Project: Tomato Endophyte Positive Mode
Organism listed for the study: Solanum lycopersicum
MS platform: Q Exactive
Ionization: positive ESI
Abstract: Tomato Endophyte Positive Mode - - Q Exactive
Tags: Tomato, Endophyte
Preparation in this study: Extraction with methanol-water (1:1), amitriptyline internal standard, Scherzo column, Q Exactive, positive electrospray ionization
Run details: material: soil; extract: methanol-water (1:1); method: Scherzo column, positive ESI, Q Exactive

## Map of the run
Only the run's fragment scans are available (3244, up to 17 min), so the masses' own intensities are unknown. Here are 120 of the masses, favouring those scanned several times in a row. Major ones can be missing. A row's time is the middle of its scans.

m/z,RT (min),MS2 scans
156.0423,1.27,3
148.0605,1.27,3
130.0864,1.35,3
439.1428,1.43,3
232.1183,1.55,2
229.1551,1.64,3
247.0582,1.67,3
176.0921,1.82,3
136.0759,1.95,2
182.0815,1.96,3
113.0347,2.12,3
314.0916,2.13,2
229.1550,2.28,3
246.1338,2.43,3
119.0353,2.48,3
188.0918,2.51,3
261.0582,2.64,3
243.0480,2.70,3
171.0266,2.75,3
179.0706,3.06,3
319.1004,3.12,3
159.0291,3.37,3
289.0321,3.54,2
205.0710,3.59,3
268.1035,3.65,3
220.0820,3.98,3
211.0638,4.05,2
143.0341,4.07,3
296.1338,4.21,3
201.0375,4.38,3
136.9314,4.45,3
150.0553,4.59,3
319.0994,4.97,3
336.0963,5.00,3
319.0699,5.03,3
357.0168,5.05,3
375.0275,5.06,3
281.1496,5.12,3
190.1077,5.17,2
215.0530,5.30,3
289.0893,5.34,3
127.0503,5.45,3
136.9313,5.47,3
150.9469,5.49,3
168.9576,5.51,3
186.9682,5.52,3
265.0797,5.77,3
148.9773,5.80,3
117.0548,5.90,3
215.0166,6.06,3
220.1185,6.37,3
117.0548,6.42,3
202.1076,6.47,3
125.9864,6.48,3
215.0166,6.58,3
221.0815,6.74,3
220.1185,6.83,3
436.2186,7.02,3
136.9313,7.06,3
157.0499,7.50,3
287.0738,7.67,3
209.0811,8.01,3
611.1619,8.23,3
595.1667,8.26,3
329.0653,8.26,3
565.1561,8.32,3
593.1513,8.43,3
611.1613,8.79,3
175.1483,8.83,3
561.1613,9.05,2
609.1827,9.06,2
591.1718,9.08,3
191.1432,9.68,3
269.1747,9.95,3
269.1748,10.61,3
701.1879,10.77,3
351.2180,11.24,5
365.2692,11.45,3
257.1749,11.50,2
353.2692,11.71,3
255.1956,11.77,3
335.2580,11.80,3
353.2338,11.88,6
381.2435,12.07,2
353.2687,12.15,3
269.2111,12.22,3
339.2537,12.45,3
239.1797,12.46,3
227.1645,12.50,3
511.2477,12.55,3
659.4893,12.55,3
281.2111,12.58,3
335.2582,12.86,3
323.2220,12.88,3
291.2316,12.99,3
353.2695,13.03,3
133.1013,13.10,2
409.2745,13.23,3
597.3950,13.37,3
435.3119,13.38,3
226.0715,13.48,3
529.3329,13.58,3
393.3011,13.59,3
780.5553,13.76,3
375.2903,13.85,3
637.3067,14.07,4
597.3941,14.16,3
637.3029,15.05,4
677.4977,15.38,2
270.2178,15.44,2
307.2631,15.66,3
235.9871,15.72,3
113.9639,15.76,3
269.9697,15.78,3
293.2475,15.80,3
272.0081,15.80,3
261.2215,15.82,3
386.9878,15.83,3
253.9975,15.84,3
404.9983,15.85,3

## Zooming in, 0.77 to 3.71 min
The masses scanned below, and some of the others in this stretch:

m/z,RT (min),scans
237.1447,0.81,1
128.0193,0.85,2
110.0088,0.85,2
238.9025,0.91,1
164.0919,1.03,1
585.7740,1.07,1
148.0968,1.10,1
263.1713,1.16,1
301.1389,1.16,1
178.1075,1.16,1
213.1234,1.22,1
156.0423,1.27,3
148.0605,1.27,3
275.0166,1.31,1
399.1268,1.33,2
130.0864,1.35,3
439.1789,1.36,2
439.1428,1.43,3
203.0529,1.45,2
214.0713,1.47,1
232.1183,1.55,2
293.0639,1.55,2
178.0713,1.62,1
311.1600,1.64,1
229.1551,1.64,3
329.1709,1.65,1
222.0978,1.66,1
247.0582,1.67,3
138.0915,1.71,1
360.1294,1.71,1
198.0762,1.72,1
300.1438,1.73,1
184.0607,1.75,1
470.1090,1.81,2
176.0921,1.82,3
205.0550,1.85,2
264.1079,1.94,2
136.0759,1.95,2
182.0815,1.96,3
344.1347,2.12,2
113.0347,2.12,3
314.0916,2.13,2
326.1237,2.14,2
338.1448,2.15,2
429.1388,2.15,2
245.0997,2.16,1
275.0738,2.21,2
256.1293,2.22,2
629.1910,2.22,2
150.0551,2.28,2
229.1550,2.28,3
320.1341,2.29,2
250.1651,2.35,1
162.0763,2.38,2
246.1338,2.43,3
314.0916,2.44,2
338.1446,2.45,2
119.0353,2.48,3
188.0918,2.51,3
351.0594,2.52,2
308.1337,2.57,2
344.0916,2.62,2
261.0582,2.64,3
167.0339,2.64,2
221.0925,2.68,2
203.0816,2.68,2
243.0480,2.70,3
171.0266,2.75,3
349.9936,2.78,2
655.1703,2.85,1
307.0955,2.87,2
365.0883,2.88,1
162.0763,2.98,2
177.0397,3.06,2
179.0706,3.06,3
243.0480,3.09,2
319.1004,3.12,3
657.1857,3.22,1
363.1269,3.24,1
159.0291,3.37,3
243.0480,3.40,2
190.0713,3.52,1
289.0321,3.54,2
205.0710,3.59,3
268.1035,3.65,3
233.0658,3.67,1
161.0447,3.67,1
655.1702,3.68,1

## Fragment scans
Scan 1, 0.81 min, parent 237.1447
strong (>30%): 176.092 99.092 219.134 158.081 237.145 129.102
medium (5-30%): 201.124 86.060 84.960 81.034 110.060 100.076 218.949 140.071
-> Ion C9H21N2O5+, likely [M+H]+ of C9H20N2O5; structure open. Estimated probability 0.99. Likely class: Organooxygen compounds.
Fragment ions:
237.145 C9H21N2O5+ (precursor)
219.134 C9H19N2O4+ (H2O lost)
201.124 C9H17N2O3+ (2 H2O lost)
176.092 C7H14NO4+ (C2H7NO lost)
158.081 C7H12NO3+
140.071 C7H10NO2+
129.102 C6H13N2O+ (C3H8O4 lost)
110.060 C6H8NO+
100.076 C5H10NO+ (C4H11NO4 lost)
99.092 C5H11N2+ (C4H10O5 lost)
86.060 C4H8NO+ (C5H13NO4 lost)
81.034 C5H5O+

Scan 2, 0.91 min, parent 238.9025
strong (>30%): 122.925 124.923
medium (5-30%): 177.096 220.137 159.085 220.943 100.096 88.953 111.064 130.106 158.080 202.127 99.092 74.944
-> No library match. Formula: undetermined.

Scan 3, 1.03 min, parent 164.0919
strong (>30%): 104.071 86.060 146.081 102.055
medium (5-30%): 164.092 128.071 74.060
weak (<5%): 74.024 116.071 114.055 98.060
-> Ion C6H14NO4+, likely [M+H]+ of C6H13NO4; structure open. Estimated probability 0.95. Likely class: Carboxylic acids and derivatives.
Fragment ions:
164.092 C6H14NO4+ (precursor)
146.081 C6H12NO3+ (H2O lost)
128.071 C6H10NO2+ (2 H2O lost)
104.071 C4H10NO2+ (C2H4O2 lost)
102.055 C4H8NO2+ (C2H6O2 lost)
86.060 C4H8NO+ (C2H6O3 lost)
74.060 C3H8NO+ (C3H6O3 lost)
Chance of each structure for C6H13NO4 [M+H]+:
3-(2,3-dihydroxypropylamino)propanoic acid, O=C(O)CCNCC(O)CO, p=0.14
[bis(2-hydroxyethyl)amino] acetate, CC(=O)ON(CCO)CCO, p=0.08
not listed, p=0.78

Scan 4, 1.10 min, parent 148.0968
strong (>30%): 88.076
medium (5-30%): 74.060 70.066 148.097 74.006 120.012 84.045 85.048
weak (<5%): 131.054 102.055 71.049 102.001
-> Ion formula C6H14NO3+; adduct and structure open. Estimated probability 1.00. Likely class: Carboxylic acids and derivatives.
Fragment ions:
148.097 C6H14NO3+ (precursor)
102.055 C4H8NO2+ (C2H6O lost)
88.076 C4H10NO+ (C2H4O2 lost)
84.045 C4H6NO+
74.060 C3H8NO+ (C3H6O2 lost)
70.066 C4H8N+ (C2H6O3 lost)

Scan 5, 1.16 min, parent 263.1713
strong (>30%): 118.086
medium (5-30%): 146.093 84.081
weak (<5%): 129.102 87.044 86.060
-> Tentative composition C10H23N4O4+. Another ion of the same compound would help confirm this. Estimated probability 0.67.
Fragment ions:
146.093 C5H12N3O2+ (C5H11NO2 lost)
129.102 C6H13N2O+ (C4H10N2O3 lost)
118.086 C5H12NO2+ (C5H11N3O2 lost)
84.081 C5H10N+ (C5H13N3O4 lost)

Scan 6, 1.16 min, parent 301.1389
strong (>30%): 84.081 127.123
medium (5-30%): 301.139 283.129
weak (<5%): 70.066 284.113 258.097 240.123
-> Tentative composition C13H21N2O6+. Estimated probability 0.59.
Fragment ions:
301.139 C13H21N2O6+ (precursor)
283.129 C13H19N2O5+ (H2O lost)
127.123 C7H15N2+ (C6H6O6 lost)
84.081 C5H10N+

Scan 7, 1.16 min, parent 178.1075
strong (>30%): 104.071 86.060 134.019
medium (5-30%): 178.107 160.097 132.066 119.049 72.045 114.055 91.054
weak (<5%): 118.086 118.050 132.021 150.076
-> Ion C7H16NO4+, likely [M+H]+ of C7H15NO4; structure open. Estimated probability 0.94. Likely class: Carboxylic acids and derivatives.
Fragment ions:
178.107 C7H16NO4+ (precursor)
160.097 C7H14NO3+ (H2O lost)
132.066 C5H10NO3+ (C2H6O lost)
114.055 C5H8NO2+
104.071 C4H10NO2+ (C3H6O2 lost)
86.060 C4H8NO+ (C3H8O3 lost)
72.045 C3H6NO+ (C4H10O3 lost)
Chance of each structure for C7H15NO4 [M+H]+:
CC(NC(C)(C)C(=O)O)C(O)O, p=0.08
ethyl 2-(2,3-dihydroxypropylamino)acetate, CCOC(=O)CNCC(O)CO, p=0.05
not listed, p=0.87

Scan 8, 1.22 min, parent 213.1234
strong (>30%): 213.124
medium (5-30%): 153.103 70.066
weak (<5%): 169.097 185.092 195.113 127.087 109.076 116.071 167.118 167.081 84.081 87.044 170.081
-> Ion C10H17N2O3+, likely [M+H]+ of C10H16N2O3; structure open. Estimated probability 0.84.
Fragment ions:
213.124 C10H17N2O3+ (precursor)
195.113 C10H15N2O2+ (H2O lost)
185.092 C8H13N2O3+ (C2H4 lost)
170.081 C8H12NO3+ (C2H5N lost)
169.097 C8H13N2O2+ (C2H4O lost)
167.118 C9H15N2O+ (CH2O2 lost)
167.081 C8H11N2O2+ (C2H6O lost)
153.103 C8H13N2O+ (C2H4O2 lost)
127.087 C6H11N2O+ (C4H6O2 lost)
116.071 C5H10NO2+ (C5H7NO lost)
109.076 C6H9N2+ (C4H8O3 lost)
87.044 C4H7O2+ (C6H10N2O lost)
84.081 C5H10N+ (C5H7NO3 lost)
70.066 C4H8N+ (C6H9NO3 lost)

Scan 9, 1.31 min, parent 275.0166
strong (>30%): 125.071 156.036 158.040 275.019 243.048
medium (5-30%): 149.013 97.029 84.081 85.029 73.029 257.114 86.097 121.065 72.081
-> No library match. Ranked ion formulas (unconfirmed): C9H11N2O4S2+, score 0.08. Low-mass fragments fit 97.029 C5H5O2+, 85.029 C4H5O2+, 73.029 C3H5O2+, 72.081 C4H10N+.

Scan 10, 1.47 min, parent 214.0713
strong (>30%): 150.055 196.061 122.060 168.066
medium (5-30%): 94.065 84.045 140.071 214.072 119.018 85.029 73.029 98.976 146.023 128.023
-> Ion formula C9H12NO5+; adduct and structure open. Estimated probability 1.00. Likely class: Carboxylic acids and derivatives.
Fragment ions:
214.072 C9H12NO5+ (precursor)
196.061 C9H10NO4+ (H2O lost)
168.066 C8H10NO3+ (CH2O2 lost)
150.055 C8H8NO2+ (CH2O2 + H2O lost)
140.071 C7H10NO2+ (C2H2O3 lost)
122.060 C7H8NO+ (C2H4O4 lost)
94.065 C6H8N+ (C3H4O5 lost)
85.029 C4H5O2+ (C5H7NO3 lost)
84.045 C4H6NO+ (C5H6O4 lost)
73.029 C3H5O2+ (C6H7NO3 lost)

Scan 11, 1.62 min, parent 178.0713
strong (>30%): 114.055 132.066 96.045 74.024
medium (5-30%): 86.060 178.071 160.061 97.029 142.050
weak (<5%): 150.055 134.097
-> Ion formula C6H12NO5+; adduct and structure open. Estimated probability 1.00. Likely class: Carboxylic acids and derivatives.
Fragment ions:
178.071 C6H12NO5+ (precursor)
160.061 C6H10NO4+ (H2O lost)
142.050 C6H8NO3+ (2 H2O lost)
132.066 C5H10NO3+ (CH2O2 lost)
114.055 C5H8NO2+ (CH2O2 + H2O lost)
97.029 C5H5O2+
96.045 C5H6NO+
86.060 C4H8NO+ (C2H4O4 lost)
74.024 C2H4NO2+ (C4H8O3 lost)

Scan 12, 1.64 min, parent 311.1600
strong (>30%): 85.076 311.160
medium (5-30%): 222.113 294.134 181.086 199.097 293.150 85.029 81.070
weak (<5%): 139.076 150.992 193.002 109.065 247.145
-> Tentative composition C15H23N2O5+. Estimated probability 0.61.
Fragment ions:
311.160 C15H23N2O5+ (precursor)
294.134 C15H20NO5+ (NH3 lost)
293.150 C15H21N2O4+ (H2O lost)
222.113 C12H16NO3+ (C3H7NO2 lost)
199.097 C10H15O4+ (C5H8N2O lost)
181.086 C10H13O3+ (C5H10N2O2 lost)
139.076 C8H11O2+ (C7H12N2O3 lost)
85.076 C4H9N2+
85.029 C4H5O2+
81.070 C6H9+

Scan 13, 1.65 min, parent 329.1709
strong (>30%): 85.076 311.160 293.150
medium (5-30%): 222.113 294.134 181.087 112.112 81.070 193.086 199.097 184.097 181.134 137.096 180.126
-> Ion C15H25N2O6+, likely [M+H]+ of C15H24N2O6; structure open. Estimated probability 0.85.
Fragment ions:
311.160 C15H23N2O5+ (H2O lost)
294.134 C15H20NO5+ (H2O + NH3 lost)
293.150 C15H21N2O4+ (2 H2O lost)
222.113 C12H16NO3+ (C3H9NO3 lost)
199.097 C10H15O4+ (C5H10N2O2 lost)
193.086 C11H13O3+ (C4H12N2O3 lost)
184.097 C9H14NO3+ (C6H11NO3 lost)
181.134 C10H17N2O+ (C5H8O5 lost)
181.087 C10H13O3+ (C5H12N2O3 lost)
137.096 C9H13O+ (C6H12N2O5 lost)
112.112 C7H14N+
85.076 C4H9N2+
81.070 C6H9+

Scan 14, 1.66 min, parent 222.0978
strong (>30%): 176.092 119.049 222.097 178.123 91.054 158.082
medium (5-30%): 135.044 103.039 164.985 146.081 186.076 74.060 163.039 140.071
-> Ion C8H16NO6+, likely [M+H]+ of C8H15NO6; structure open. Estimated probability 0.99. Likely class: Carboxylic acids and derivatives.
Fragment ions:
222.097 C8H16NO6+ (precursor)
186.076 C8H12NO4+ (2 H2O lost)
176.092 C7H14NO4+ (CH2O2 lost)
158.082 C7H12NO3+ (CH2O2 + H2O lost)
146.081 C6H12NO3+ (C2H4O3 lost)
140.071 C7H10NO2+
103.039 C4H7O3+ (C4H9NO3 lost)
91.054 C7H7+
74.060 C3H8NO+ (C5H8O5 lost)
Chance of each structure for C8H15NO6 [M+H]+:
avenic acid B, O=C(O)C(O)CCNC(CCO)C(=O)O, p=0.20
CC(O)C(NCCC(O)C(=O)O)C(=O)O (in silico), p=0.04
not listed, p=0.76

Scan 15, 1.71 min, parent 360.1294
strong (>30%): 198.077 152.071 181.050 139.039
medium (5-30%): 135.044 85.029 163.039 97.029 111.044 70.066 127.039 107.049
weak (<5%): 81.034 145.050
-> Ion formula C15H22NO9+; adduct and structure open. Estimated probability 1.00. Likely class: Carboxylic acids and derivatives.
Fragment ions:
198.077 C9H12NO4+ (C6H10O5 lost)
181.050 C9H9O4+ (C6H13NO5 lost)
163.039 C9H7O3+ (C6H15NO6 lost)
152.071 C8H10NO2+
139.039 C7H7O3+
135.044 C8H7O2+
127.039 C6H7O3+
111.044 C6H7O2+
107.049 C7H7O+
97.029 C5H5O2+
85.029 C4H5O2+
70.066 C4H8N+

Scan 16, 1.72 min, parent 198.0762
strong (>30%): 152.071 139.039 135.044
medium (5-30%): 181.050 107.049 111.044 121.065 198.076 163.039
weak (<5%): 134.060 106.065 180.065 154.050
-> dopa, C9H11NO4, [M+H]+, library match (level 2). SMILES NC(Cc1ccc(O)c(O)c1)C(=O)O.
Fragment ions:
198.076 C9H12NO4+ (precursor)
181.050 C9H9O4+ (NH3 lost)
163.039 C9H7O3+ (H2O + NH3 lost)
152.071 C8H10NO2+ (CH2O2 lost)
139.039 C7H7O3+ (C2H5NO lost)
135.044 C8H7O2+ (CH5NO2 lost)
134.060 C8H8NO+ (CH2O2 + H2O lost)
111.044 C6H7O2+ (C3H5NO2 lost)
107.049 C7H7O+ (C2H5NO3 lost)
106.065 C7H8N+ (C2H4O4 lost)

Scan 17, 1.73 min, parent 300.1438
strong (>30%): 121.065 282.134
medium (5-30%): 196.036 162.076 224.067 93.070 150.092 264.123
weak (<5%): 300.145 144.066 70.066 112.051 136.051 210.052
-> Ion C14H22NO6+, likely [M+H]+ of C14H21NO6; structure open. Estimated probability 0.96.
Fragment ions:
300.145 C14H22NO6+ (precursor)
282.134 C14H20NO5+ (H2O lost)
264.123 C14H18NO4+ (2 H2O lost)
162.076 C6H12NO4+ (C8H10O2 lost)
150.092 C9H12NO+ (C5H10O5 lost)
144.066 C6H10NO3+ (C8H12O3 lost)
121.065 C8H9O+ (C6H13NO5 lost)
93.070 C7H9+
Chance of each structure for C14H21NO6 [M+H]+:
Oc1ccc(CCNCC2(O)OCC(O)C(O)C2O)cc1 (in silico), p=0.06
OCC1OC(O)(CNCCc2ccc(O)cc2)C(O)C1O (in silico), p=0.05
not listed, p=0.89

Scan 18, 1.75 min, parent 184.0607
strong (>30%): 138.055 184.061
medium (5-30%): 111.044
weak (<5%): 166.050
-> Ion C8H10NO4+, likely [M+H]+ of C8H9NO4; structure open. Estimated probability 0.95.
Fragment ions:
184.061 C8H10NO4+ (precursor)
166.050 C8H8NO3+ (H2O lost)
138.055 C7H8NO2+ (CH2O2 lost)
111.044 C6H7O2+ (C2H3NO2 lost)

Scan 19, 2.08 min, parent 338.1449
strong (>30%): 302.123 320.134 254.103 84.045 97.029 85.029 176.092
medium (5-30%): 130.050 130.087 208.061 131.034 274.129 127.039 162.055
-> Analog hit: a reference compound | O=CC(NC(CCC(=O)O)C(=O)O)C(O)C(O)C(O)CO | [M+H]+ | delta +28.0313 | +C2H4. (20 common, 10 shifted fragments) Formula C13H23NO9, [M+H]+. The scaffold is a hypothesis.
Fragment ions:
320.134 C13H22NO8+ (H2O lost)
302.123 C13H20NO7+ (2 H2O lost)
274.129 C12H20NO6+ (CH2O2 + H2O lost)
254.103 C12H16NO5+
208.061 C10H10NO4+
176.092 C7H14NO4+ (C6H10O5 lost)
130.087 C6H12NO2+
130.050 C5H8NO3+
127.039 C6H7O3+
97.029 C5H5O2+
85.029 C4H5O2+
84.045 C4H6NO+

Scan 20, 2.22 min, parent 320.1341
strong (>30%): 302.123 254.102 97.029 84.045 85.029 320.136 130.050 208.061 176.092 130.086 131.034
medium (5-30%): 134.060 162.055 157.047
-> Ion formula C13H22NO8+; adduct and structure open. Estimated probability 0.99.
Fragment ions:
320.136 C13H22NO8+ (precursor)
302.123 C13H20NO7+ (H2O lost)
254.102 C12H16NO5+
208.061 C10H10NO4+
176.092 C7H14NO4+ (C6H8O4 lost)
162.055 C9H8NO2+
134.060 C8H8NO+
131.034 C5H7O4+ (C8H15NO4 lost)
130.086 C6H12NO2+ (C7H10O6 lost)
130.050 C5H8NO3+ (C8H14O5 lost)
97.029 C5H5O2+
85.029 C4H5O2+
84.045 C4H6NO+

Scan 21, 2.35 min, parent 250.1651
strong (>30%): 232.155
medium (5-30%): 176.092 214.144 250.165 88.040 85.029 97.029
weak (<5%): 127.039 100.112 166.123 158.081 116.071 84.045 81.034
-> Ion C11H24NO5+, likely [M+H]+ of C11H23NO5; structure open. Estimated probability 0.96.
Fragment ions:
250.165 C11H24NO5+ (precursor)
232.155 C11H22NO4+ (H2O lost)
214.144 C11H20NO3+ (2 H2O lost)
176.092 C7H14NO4+ (C4H10O lost)
166.123 C10H16NO+
127.039 C6H7O3+
100.112 C6H14N+ (C5H10O5 lost)
97.029 C5H5O2+
88.040 C3H6NO2+ (C8H18O3 lost)
85.029 C4H5O2+
Chance of each structure for C11H23NO5 [M+H]+:
3,4,5,6-tetrahydroxy-2-(pentylamino)hexanal, CCCCCNC(C=O)C(O)C(O)C(O)CO, p=0.09
CC(C)CCNCC1OC(O)(CO)C(O)C1O, p=0.04
CC(C)CCNC(C=O)C(O)C(O)C(O)CO (in silico), p=0.03
not listed, p=0.84

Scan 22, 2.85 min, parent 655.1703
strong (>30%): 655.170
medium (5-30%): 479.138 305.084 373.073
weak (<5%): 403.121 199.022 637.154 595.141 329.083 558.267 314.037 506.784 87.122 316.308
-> Ion C23H36NaO20+, likely [M+Na]+ of C23H36O20; structure open. Estimated probability 0.95. Likely class: Organooxygen compounds.
Fragment ions:
655.170 C23H36NaO20+ (precursor)
479.138 C17H28NaO14+ (C6H8O6 lost)
403.121 C15H24NaO11+
305.084 C10H18NaO9+
199.022 C6H8NaO6+

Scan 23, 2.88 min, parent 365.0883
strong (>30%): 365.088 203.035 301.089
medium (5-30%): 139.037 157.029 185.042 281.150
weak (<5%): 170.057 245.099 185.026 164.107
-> Ion C12H22NaO9S+, likely [M+Na]+ of C12H22O9S; structure open. Estimated probability 0.96. Likely class: Fatty Acyls.
Fragment ions:
365.088 C12H22NaO9S+ (precursor)
301.089 C11H18NaO8+ (CH4OS lost)
203.035 C6H12NaO4S+ (C6H10O5 lost)
139.037 C5H8NaO3+
Chance of each structure for C12H22O9S [M+Na]+:
C[S+]([O-])CCCC(OC1OC(CO)C(O)C(O)C1O)C(=O)O (in silico), p=0.11
not listed, p=0.89

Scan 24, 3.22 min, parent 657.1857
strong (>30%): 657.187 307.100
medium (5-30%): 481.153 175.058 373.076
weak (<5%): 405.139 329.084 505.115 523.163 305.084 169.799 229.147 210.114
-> Ion C23H38NaO20+, likely [M+Na]+ of C23H38O20; structure open. Estimated probability 0.94.
Fragment ions:
657.187 C23H38NaO20+ (precursor)
481.153 C17H30NaO14+ (C6H8O6 lost)
373.076 C13H18NaO11+
329.084 C12H18NaO9+
307.100 C10H20NaO9+
175.058 C5H12NaO5+

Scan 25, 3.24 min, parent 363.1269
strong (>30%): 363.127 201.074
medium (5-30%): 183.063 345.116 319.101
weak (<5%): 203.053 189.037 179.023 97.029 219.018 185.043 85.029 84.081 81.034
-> Ion C13H24NaO10+, likely [M+Na]+ of C13H24O10; structure open. Estimated probability 0.97.
Fragment ions:
363.127 C13H24NaO10+ (precursor)
345.116 C13H22NaO9+ (H2O lost)
319.101 C11H20NaO9+ (C2H4O lost)
203.053 C6H12NaO6+ (C7H12O4 lost)
201.074 C7H14NaO5+ (C6H10O5 lost)
189.037 C5H10NaO6+ (C8H14O4 lost)
185.043 C6H10NaO5+ (C7H14O5 lost)
183.063 C7H12NaO4+ (C6H12O6 lost)
97.029 C5H5O2+
85.029 C4H5O2+

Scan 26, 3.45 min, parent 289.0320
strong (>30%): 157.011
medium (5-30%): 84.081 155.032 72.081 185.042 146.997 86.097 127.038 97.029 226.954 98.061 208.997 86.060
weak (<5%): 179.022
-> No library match. Formula: undetermined. Low-mass fragments fit 98.061 C5H8NO+, 97.029 C5H5O2+, 86.097 C5H12N+, 86.060 C4H8NO+, 84.081 C5H10N+, 72.081 C4H10N+. Often a marker: 84.081 (lysine or pipecolate immonium); isomers are possible.

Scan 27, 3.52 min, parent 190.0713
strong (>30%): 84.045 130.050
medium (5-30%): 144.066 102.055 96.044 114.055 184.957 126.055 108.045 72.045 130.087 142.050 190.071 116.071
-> Ion formula C7H12NO5+; adduct and structure open. Estimated probability 1.00.
Fragment ions:
190.071 C7H12NO5+ (precursor)
144.066 C6H10NO3+ (CH2O2 lost)
142.050 C6H8NO3+ (CH4O2 lost)
130.050 C5H8NO3+ (C2H4O2 lost)
126.055 C6H8NO2+ (CH2O2 + H2O lost)
116.071 C5H10NO2+ (C2H2O3 lost)
114.055 C5H8NO2+ (C2H4O3 lost)
108.045 C6H6NO+
102.055 C4H8NO2+ (C3H4O3 lost)
96.044 C5H6NO+ (C2H6O4 lost)
84.045 C4H6NO+ (C3H6O4 lost)
72.045 C3H6NO+ (C4H6O4 lost)

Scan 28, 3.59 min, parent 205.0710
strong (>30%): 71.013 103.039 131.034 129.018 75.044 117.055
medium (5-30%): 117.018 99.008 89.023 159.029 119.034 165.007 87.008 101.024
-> Ion formula C8H13O6+; adduct and structure open. Estimated probability 1.00.
Fragment ions:
159.029 C6H7O5+ (C2H6O lost)
131.034 C5H7O4+ (C3H6O2 lost)
129.018 C5H5O4+ (C3H8O2 lost)
119.034 C4H7O4+ (C4H6O2 lost)
117.055 C5H9O3+ (C3H4O3 lost)
117.018 C4H5O4+ (C4H8O2 lost)
103.039 C4H7O3+ (C4H6O3 lost)
101.024 C4H5O3+ (C4H8O3 lost)
99.008 C4H3O3+ (C4H10O3 lost)
89.023 C3H5O3+ (C5H8O3 lost)
87.008 C3H3O3+ (C5H10O3 lost)
75.044 C3H7O2+ (C5H6O4 lost)
71.013 C3H3O2+ (C5H10O4 lost)

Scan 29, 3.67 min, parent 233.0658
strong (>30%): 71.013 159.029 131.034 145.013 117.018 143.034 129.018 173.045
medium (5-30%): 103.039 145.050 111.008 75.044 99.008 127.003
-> Ion formula C9H13O7+; adduct and structure open. Estimated probability 0.93.
Fragment ions:
173.045 C7H9O5+ (C2H4O2 lost)
159.029 C6H7O5+ (C3H6O2 lost)
145.050 C6H9O4+ (C3H4O3 lost)
145.013 C5H5O5+ (C4H8O2 lost)
143.034 C6H7O4+ (C3H6O3 lost)
131.034 C5H7O4+ (C4H6O3 lost)
129.018 C5H5O4+ (C4H8O3 lost)
127.003 C5H3O4+ (C4H10O3 lost)
117.018 C4H5O4+ (C5H8O3 lost)
111.008 C5H3O3+ (C4H10O4 lost)
103.039 C4H7O3+ (C5H6O4 lost)
99.008 C4H3O3+ (C5H10O4 lost)
75.044 C3H7O2+ (C6H6O5 lost)
71.013 C3H3O2+ (C6H10O5 lost)

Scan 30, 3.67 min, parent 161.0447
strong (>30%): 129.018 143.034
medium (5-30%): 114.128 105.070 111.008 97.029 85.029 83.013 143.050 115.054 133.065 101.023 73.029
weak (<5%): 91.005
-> Ion C6H9O5+, likely [M+H]+ of C6H8O5; structure open. Estimated probability 0.80.
Fragment ions:
143.034 C6H7O4+ (H2O lost)
129.018 C5H5O4+ (CH4O lost)
111.008 C5H3O3+
101.023 C4H5O3+ (C2H4O2 lost)
97.029 C5H5O2+ (CH2O2 + H2O lost)
85.029 C4H5O2+ (C2H4O3 lost)
83.013 C4H3O2+ (C2H6O3 lost)
73.029 C3H5O2+ (C3H4O3 lost)

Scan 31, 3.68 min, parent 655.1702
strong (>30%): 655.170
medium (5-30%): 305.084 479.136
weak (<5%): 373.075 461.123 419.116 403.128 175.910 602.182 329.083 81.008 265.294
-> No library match. Ranked ion formulas (unconfirmed): C36H28N2NaO9+, score 0.11.

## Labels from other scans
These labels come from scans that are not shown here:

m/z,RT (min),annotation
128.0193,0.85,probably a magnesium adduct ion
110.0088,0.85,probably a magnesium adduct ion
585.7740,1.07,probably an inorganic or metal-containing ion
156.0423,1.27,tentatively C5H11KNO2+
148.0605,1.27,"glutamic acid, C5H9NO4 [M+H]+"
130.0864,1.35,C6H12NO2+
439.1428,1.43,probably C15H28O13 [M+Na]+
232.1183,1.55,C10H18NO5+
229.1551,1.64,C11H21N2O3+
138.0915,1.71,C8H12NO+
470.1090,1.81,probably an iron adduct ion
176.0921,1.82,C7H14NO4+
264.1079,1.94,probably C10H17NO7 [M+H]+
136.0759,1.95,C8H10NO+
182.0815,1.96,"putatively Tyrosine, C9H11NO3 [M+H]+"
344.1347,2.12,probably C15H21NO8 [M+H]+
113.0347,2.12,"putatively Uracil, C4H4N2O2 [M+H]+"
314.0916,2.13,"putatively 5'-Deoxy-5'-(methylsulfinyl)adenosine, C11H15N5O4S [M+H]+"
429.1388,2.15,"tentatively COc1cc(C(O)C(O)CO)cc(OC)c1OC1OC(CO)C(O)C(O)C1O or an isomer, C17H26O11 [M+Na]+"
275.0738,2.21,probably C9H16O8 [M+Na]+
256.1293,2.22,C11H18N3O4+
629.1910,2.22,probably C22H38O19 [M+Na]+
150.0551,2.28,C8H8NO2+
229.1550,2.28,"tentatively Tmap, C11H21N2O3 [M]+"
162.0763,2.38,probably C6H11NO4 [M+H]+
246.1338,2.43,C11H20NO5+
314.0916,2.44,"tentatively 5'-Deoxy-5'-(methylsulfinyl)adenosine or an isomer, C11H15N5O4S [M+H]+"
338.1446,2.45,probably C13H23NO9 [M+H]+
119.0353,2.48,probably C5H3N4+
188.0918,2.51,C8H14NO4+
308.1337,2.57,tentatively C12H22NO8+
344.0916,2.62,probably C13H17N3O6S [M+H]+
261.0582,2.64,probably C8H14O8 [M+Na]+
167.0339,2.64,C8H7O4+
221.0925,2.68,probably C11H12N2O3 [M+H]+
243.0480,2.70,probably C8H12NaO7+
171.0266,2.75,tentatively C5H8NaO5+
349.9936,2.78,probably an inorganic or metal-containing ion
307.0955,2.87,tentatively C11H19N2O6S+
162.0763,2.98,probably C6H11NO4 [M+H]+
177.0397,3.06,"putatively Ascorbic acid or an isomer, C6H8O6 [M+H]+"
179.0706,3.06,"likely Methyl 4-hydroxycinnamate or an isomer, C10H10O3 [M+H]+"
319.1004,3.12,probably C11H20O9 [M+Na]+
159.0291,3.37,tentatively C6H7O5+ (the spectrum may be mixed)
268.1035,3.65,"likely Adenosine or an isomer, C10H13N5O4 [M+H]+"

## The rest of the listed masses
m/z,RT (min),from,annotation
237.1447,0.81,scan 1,probably C9H20N2O5 [M+H]+
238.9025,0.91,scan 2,unlabelled
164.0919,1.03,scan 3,probably C6H13NO4 [M+H]+
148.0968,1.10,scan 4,C6H14NO3+
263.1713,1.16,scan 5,tentatively C10H23N4O4+
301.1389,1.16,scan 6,tentatively C13H21N2O6+
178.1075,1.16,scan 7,probably C7H15NO4 [M+H]+
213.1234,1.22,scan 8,probably C10H16N2O3 [M+H]+
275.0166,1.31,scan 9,unlabelled
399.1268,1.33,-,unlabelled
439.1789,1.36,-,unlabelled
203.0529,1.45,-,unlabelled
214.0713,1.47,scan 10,C9H12NO5+
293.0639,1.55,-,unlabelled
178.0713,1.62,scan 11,C6H12NO5+
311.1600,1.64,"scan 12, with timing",probably [M+H-H2O]+ of the molecule that gives 329.1709 (C15H24N2O6)
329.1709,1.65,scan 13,probably C15H24N2O6 [M+H]+
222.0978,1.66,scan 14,probably C8H15NO6 [M+H]+
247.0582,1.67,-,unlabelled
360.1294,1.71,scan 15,C15H22NO9+
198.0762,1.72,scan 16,"putatively dopa, C9H11NO4 [M+H]+"
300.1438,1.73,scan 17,probably C14H21NO6 [M+H]+
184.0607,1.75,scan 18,probably C8H9NO4 [M+H]+
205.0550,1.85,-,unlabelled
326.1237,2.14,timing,probably [M+H-H2O]+ of the molecule that gives 344.1347 (C15H21NO8)
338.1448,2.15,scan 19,probably C13H23NO9 [M+H]+
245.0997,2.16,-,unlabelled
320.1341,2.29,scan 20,C13H22NO8+
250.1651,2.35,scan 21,probably C11H23NO5 [M+H]+
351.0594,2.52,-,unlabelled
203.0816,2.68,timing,probably [M+H-H2O]+ of the molecule that gives 221.0925 (C11H12N2O3)
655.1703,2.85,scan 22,probably C23H36O20 [M+Na]+
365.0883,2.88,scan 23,probably C12H22O9S [M+Na]+
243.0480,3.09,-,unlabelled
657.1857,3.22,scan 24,probably C23H38O20 [M+Na]+
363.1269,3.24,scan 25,probably C13H24O10 [M+Na]+
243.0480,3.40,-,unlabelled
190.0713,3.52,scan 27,C7H12NO5+
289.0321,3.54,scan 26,unlabelled
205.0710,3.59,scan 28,C8H13O6+
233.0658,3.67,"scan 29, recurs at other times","C9H13O7+ (perhaps background, or a peak's tail)"
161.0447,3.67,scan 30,probably C6H8O5 [M+H]+
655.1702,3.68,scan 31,unlabelled

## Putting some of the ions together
- At 1.65 min, 2 masses probably come from one molecule, C15H24N2O6: 329.1709 [M+H]+ and 311.1600 [M+H-H2O]+.
- At 2.12 min, 2 masses probably come from one molecule, C15H21NO8: 344.1347 [M+H]+ and 326.1237 [M+H-H2O]+.
- At 2.68 min, 2 masses probably come from one molecule, C11H12N2O3: 221.0925 [M+H]+ and 203.0816 [M+H-H2O]+.